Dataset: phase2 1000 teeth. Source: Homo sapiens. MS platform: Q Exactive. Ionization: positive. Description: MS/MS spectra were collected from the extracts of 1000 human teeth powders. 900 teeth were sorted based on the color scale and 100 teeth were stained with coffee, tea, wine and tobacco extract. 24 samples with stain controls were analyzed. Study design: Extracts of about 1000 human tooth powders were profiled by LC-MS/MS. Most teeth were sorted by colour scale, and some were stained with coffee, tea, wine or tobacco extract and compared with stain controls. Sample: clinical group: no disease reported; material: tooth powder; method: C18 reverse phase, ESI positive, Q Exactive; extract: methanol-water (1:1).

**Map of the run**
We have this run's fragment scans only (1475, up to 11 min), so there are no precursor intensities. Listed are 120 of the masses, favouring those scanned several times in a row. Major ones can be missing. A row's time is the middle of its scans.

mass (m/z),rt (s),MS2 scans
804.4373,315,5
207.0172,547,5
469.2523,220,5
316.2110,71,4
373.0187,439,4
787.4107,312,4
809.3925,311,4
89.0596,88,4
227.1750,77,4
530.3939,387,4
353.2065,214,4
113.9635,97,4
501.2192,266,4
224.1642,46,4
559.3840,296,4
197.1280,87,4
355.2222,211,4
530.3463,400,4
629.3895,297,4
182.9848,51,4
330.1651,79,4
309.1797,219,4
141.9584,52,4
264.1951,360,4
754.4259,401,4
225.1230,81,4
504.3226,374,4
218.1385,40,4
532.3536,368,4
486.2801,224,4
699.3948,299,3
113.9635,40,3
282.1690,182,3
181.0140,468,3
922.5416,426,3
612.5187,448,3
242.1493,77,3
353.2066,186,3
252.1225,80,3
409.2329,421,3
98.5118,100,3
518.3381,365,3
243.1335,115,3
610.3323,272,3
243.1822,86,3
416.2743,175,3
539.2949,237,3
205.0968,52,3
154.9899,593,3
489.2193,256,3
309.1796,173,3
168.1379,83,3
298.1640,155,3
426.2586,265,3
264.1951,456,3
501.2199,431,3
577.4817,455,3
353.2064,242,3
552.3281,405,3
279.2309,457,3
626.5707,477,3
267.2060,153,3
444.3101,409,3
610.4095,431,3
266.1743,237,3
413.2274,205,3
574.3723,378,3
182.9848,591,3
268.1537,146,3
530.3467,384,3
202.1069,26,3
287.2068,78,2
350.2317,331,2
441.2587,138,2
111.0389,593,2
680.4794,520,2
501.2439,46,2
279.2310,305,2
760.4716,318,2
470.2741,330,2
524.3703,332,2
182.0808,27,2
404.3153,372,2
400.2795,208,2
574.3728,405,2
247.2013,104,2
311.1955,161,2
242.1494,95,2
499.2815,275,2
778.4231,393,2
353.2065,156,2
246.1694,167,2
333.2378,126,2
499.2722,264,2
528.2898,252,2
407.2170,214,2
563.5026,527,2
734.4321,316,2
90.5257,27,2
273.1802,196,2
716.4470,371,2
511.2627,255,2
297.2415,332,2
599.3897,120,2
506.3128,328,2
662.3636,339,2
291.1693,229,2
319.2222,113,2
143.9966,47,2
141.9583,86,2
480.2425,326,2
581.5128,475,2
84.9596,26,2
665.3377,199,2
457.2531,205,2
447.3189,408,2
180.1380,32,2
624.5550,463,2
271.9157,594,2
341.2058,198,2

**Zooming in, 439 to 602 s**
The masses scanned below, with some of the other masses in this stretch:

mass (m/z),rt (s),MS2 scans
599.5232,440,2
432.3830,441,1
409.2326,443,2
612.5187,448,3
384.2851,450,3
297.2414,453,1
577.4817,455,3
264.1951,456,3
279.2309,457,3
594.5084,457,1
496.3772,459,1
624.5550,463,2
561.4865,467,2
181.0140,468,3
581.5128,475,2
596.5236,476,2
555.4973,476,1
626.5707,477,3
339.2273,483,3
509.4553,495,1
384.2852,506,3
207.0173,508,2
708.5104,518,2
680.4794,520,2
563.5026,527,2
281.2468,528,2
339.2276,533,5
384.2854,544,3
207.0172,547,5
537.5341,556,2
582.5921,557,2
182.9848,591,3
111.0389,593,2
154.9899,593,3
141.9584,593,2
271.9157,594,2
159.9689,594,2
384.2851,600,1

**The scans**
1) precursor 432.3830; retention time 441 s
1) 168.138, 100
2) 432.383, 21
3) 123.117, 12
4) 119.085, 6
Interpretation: Ion formula C28H50NO2+; adduct and structure open.
Peaks:
119.085: C9H11+
123.117: C9H15+
168.138: C10H18NO+
432.383: C28H50NO2+ precursor

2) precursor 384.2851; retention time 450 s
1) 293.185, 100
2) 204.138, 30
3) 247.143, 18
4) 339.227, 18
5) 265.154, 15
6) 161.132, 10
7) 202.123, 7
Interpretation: Neutral losses: C2H7N to 339.227. Fragments with one fitting formula: 161.132 C12H17+.

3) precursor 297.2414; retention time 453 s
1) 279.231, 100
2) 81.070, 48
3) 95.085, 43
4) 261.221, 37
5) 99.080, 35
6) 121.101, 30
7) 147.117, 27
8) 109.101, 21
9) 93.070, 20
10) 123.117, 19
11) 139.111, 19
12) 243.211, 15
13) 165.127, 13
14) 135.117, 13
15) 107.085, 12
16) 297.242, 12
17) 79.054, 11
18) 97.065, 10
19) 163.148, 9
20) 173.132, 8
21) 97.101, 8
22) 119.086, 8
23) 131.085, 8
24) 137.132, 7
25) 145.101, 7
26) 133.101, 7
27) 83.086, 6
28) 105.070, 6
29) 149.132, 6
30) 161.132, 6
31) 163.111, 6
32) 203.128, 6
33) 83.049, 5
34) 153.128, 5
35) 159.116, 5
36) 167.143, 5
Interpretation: Ion formula C18H33O3+; adduct and structure open.
Peaks:
79.054: C6H7+
81.070: C6H9+
83.049: C5H7O+
83.086: C6H11+
93.070: C7H9+
95.085: C7H11+
97.065: C6H9O+
97.101: C7H13+
99.080: C6H11O+
105.070: C8H9+
107.085: C8H11+
109.101: C8H13+
119.086: C9H11+
121.101: C9H13+
123.117: C9H15+
131.085: C10H11+
133.101: C10H13+
135.117: C10H15+
137.132: C10H17+
139.111: C9H15O+
145.101: C11H13+
147.117: C11H15+
149.132: C11H17+
153.128: C10H17O+
159.116: C12H15+
161.132: C12H17+
163.111: C11H15O+
163.148: C12H19+
165.127: C11H17O+
167.143: C11H19O+
243.211: C18H27+ (3 H2O lost)
261.221: C18H29O+ (2 H2O lost)
279.231: C18H31O2+ (H2O lost)
297.242: C18H33O3+ precursor

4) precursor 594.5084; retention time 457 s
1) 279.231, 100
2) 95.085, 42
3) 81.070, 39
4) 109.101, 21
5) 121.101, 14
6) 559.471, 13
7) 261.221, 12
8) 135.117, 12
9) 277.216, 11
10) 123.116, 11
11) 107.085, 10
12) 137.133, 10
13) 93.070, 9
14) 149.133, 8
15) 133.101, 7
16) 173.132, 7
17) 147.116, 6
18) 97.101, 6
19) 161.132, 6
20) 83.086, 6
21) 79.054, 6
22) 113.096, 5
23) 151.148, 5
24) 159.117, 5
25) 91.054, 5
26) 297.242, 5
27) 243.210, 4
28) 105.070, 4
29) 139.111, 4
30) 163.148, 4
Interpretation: Best ion formula, uncertain: C36H68NO5+.
Peaks:
79.054: C6H7+
81.070: C6H9+
83.086: C6H11+
91.054: C7H7+
93.070: C7H9+
95.085: C7H11+
97.101: C7H13+
105.070: C8H9+
107.085: C8H11+
109.101: C8H13+
113.096: C7H13O+
121.101: C9H13+
123.116: C9H15+
133.101: C10H13+
135.117: C10H15+
137.133: C10H17+
139.111: C9H15O+
147.116: C11H15+
149.133: C11H17+
151.148: C11H19+
159.117: C12H15+
161.132: C12H17+
163.148: C12H19+
173.132: C13H17+
243.210: C18H27+
261.221: C18H29O+
277.216: C18H29O2+
279.231: C18H31O2+
297.242: C18H33O3+
559.471: C36H63O4+ (H2O + NH3 lost)

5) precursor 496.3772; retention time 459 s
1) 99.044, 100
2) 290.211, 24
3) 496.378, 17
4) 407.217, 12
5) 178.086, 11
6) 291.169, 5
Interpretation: Ranked ion formulas (unconfirmed): C32H50NO3+ 0.76. Assuming C32H50NO3+: peaks explained: 290.211 C18H28NO2+, 178.086 C10H12NO2+, 99.044 C5H7O2+.

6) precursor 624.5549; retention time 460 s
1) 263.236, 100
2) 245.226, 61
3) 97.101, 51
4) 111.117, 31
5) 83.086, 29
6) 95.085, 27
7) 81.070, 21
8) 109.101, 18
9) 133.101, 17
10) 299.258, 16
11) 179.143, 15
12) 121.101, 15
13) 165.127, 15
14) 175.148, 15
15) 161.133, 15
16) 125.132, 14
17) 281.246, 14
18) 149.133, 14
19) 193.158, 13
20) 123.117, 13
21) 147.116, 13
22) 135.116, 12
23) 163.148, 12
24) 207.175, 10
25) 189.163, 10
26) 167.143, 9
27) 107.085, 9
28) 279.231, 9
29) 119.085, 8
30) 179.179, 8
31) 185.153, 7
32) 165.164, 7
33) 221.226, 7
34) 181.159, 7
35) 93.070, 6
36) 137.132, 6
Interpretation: C38H74NO5+; most likely C38H70O5 as [M+NH4]+. No structure assigned.
Structure candidates for C38H70O5 [M+NH4]+, most likely first:
CCCCCCC(O)CC=CCCCCCCCC(=O)OC(CC=CCCCCCCCC(=O)OCC)CCCCCC (in silico): 0.06
12-(14-hydroxyicos-11-enoyloxy)octadec-9-enoic acid, CCCCCCC(O)CC=CCCCCCCCCCC(=O)OC(CC=CCCCCCCCC(=O)O)CCCCCC: 0.06
other: 0.88
Peaks:
81.070: C6H9+
83.086: C6H11+
93.070: C7H9+
95.085: C7H11+
97.101: C7H13+
107.085: C8H11+
109.101: C8H13+
111.117: C8H15+
119.085: C9H11+
121.101: C9H13+
123.117: C9H15+
125.132: C9H17+
133.101: C10H13+
135.116: C10H15+
137.132: C10H17+
147.116: C11H15+
149.133: C11H17+
161.133: C12H17+
163.148: C12H19+
165.127: C11H17O+
165.164: C12H21+
167.143: C11H19O+
175.148: C13H19+
179.143: C12H19O+
179.179: C13H23+
181.159: C12H21O+
185.153: C11H21O2+
189.163: C14H21+
193.158: C13H21O+
207.175: C14H23O+
221.226: C16H29+
245.226: C18H29+
263.236: C18H31O+
279.231: C18H31O2+
281.246: C18H33O2+
299.258: C18H35O3+

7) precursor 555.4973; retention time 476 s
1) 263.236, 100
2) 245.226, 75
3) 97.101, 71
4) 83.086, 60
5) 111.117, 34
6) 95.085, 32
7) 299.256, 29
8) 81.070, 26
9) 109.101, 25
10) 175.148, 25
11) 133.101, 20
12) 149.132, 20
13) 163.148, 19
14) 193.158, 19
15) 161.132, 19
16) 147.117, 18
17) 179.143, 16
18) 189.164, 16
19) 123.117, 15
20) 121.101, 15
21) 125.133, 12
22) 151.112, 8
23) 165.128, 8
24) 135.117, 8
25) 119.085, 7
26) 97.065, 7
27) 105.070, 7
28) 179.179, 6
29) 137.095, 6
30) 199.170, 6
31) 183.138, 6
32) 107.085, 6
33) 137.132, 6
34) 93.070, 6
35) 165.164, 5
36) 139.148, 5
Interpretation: C34H67O5+; most likely C34H66O5 as [M+H]+. No structure assigned.
Peaks:
81.070: C6H9+
83.086: C6H11+
93.070: C7H9+
95.085: C7H11+
97.065: C6H9O+
97.101: C7H13+
105.070: C8H9+
107.085: C8H11+
109.101: C8H13+
111.117: C8H15+
119.085: C9H11+
121.101: C9H13+
123.117: C9H15+
125.133: C9H17+
133.101: C10H13+
135.117: C10H15+
137.095: C9H13O+
137.132: C10H17+
139.148: C10H19+
147.117: C11H15+
149.132: C11H17+
151.112: C10H15O+
161.132: C12H17+
163.148: C12H19+
165.128: C11H17O+
165.164: C12H21+
175.148: C13H19+
179.143: C12H19O+
179.179: C13H23+
183.138: C11H19O2+
189.164: C14H21+
193.158: C13H21O+
199.170: C12H23O2+
245.226: C18H29+
263.236: C18H31O+
299.256: C18H35O3+

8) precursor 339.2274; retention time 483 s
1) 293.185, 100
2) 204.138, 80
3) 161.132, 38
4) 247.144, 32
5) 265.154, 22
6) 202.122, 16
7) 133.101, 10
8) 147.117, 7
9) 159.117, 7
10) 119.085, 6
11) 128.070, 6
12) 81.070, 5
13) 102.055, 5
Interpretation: C18H31N2O4+; most likely C18H30N2O4 as [M+H]+. No structure assigned.
Peaks:
81.070: C6H9+
102.055: C4H8NO2+
119.085: C9H11+
128.070: C6H10NO2+
133.101: C10H13+
147.117: C11H15+
159.117: C12H15+
161.132: C12H17+
204.138: C13H18NO+
265.154: C14H21N2O3+ (C4H10O lost)
293.185: C16H25N2O3+ (C2H6O lost)

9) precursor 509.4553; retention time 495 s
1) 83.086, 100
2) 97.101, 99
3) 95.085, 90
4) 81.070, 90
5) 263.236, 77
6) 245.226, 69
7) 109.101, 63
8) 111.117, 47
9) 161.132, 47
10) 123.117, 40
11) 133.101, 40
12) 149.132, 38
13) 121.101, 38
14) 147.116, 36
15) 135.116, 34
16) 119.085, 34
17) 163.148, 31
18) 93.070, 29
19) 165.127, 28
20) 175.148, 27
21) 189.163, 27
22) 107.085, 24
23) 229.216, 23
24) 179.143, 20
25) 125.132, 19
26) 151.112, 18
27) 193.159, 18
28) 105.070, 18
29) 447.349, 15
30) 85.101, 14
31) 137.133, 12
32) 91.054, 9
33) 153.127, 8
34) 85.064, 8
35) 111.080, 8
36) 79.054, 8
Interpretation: Ion formula C32H61O4+; adduct and structure open.
Peaks:
79.054: C6H7+
81.070: C6H9+
83.086: C6H11+
85.064: C5H9O+
85.101: C6H13+
91.054: C7H7+
93.070: C7H9+
95.085: C7H11+
97.101: C7H13+
105.070: C8H9+
107.085: C8H11+
109.101: C8H13+
111.080: C7H11O+
111.117: C8H15+
119.085: C9H11+
121.101: C9H13+
123.117: C9H15+
125.132: C9H17+
133.101: C10H13+
135.116: C10H15+
147.116: C11H15+
149.132: C11H17+
151.112: C10H15O+
153.127: C10H17O+
161.132: C12H17+
163.148: C12H19+
165.127: C11H17O+
175.148: C13H19+
179.143: C12H19O+
189.163: C14H21+
193.159: C13H21O+
229.216: C14H29O2+
245.226: C18H29+
263.236: C18H31O+

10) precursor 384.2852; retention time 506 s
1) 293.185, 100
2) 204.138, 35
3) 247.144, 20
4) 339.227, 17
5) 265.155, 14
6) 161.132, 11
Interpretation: Neutral losses: C2H7N to 339.227. Fragments with one fitting formula: 161.132 C12H17+.

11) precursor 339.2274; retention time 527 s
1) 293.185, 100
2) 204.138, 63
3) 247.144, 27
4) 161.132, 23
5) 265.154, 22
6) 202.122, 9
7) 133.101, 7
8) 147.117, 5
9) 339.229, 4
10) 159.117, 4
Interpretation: C18H31N2O4+; most likely C18H30N2O4 as [M+H]+. No structure assigned.
Peaks:
133.101: C10H13+
147.117: C11H15+
159.117: C12H15+
161.132: C12H17+
204.138: C13H18NO+
265.154: C14H21N2O3+ (C4H10O lost)
293.185: C16H25N2O3+ (C2H6O lost)
339.229: C18H31N2O4+ precursor

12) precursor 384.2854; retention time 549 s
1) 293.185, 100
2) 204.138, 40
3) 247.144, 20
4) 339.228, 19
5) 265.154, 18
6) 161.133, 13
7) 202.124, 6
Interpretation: Neutral losses: C2H7N to 339.228. Fragments with one fitting formula: 161.133 C12H17+.

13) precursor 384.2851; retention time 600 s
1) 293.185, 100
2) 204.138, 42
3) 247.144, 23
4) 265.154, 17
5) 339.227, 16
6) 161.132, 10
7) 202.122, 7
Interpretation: Neutral losses: C2H7N to 339.227. Fragments with one fitting formula: 161.132 C12H17+.

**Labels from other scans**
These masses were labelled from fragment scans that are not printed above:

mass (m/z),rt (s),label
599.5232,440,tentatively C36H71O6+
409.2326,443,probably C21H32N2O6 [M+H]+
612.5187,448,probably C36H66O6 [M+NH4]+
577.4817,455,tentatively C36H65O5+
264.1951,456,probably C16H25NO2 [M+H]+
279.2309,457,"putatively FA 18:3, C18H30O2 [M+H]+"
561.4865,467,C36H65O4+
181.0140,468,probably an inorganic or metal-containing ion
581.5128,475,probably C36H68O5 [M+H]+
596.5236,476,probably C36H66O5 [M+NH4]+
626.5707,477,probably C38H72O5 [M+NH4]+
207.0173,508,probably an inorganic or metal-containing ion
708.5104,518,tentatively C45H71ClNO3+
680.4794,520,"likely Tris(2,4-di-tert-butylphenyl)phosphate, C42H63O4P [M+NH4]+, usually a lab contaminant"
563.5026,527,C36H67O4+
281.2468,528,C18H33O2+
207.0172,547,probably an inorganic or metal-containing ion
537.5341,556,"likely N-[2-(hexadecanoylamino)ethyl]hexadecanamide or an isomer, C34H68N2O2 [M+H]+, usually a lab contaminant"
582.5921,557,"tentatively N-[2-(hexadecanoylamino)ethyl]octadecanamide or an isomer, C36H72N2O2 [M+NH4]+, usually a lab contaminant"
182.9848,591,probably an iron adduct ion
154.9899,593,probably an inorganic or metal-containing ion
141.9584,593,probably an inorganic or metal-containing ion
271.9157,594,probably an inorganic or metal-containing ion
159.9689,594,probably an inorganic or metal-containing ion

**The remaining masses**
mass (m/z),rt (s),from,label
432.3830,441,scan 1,C28H50NO2+
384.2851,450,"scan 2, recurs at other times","unassigned (perhaps background, or a peak's tail)"
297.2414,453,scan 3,C18H33O3+
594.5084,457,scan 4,tentatively C36H68NO5+
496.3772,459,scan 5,unassigned
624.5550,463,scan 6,probably C38H70O5 [M+NH4]+
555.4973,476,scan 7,probably C34H66O5 [M+H]+
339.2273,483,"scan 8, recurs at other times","probably C18H30N2O4 [M+H]+ (perhaps background, or a peak's tail)"
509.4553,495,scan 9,C32H61O4+
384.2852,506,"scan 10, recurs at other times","unassigned (perhaps background, or a peak's tail)"
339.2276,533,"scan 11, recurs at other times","probably C18H30N2O4 [M+H]+ (perhaps background, or a peak's tail)"
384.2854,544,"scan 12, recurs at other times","unassigned (perhaps background, or a peak's tail)"
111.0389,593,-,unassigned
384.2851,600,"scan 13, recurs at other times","unassigned (perhaps background, or a peak's tail)"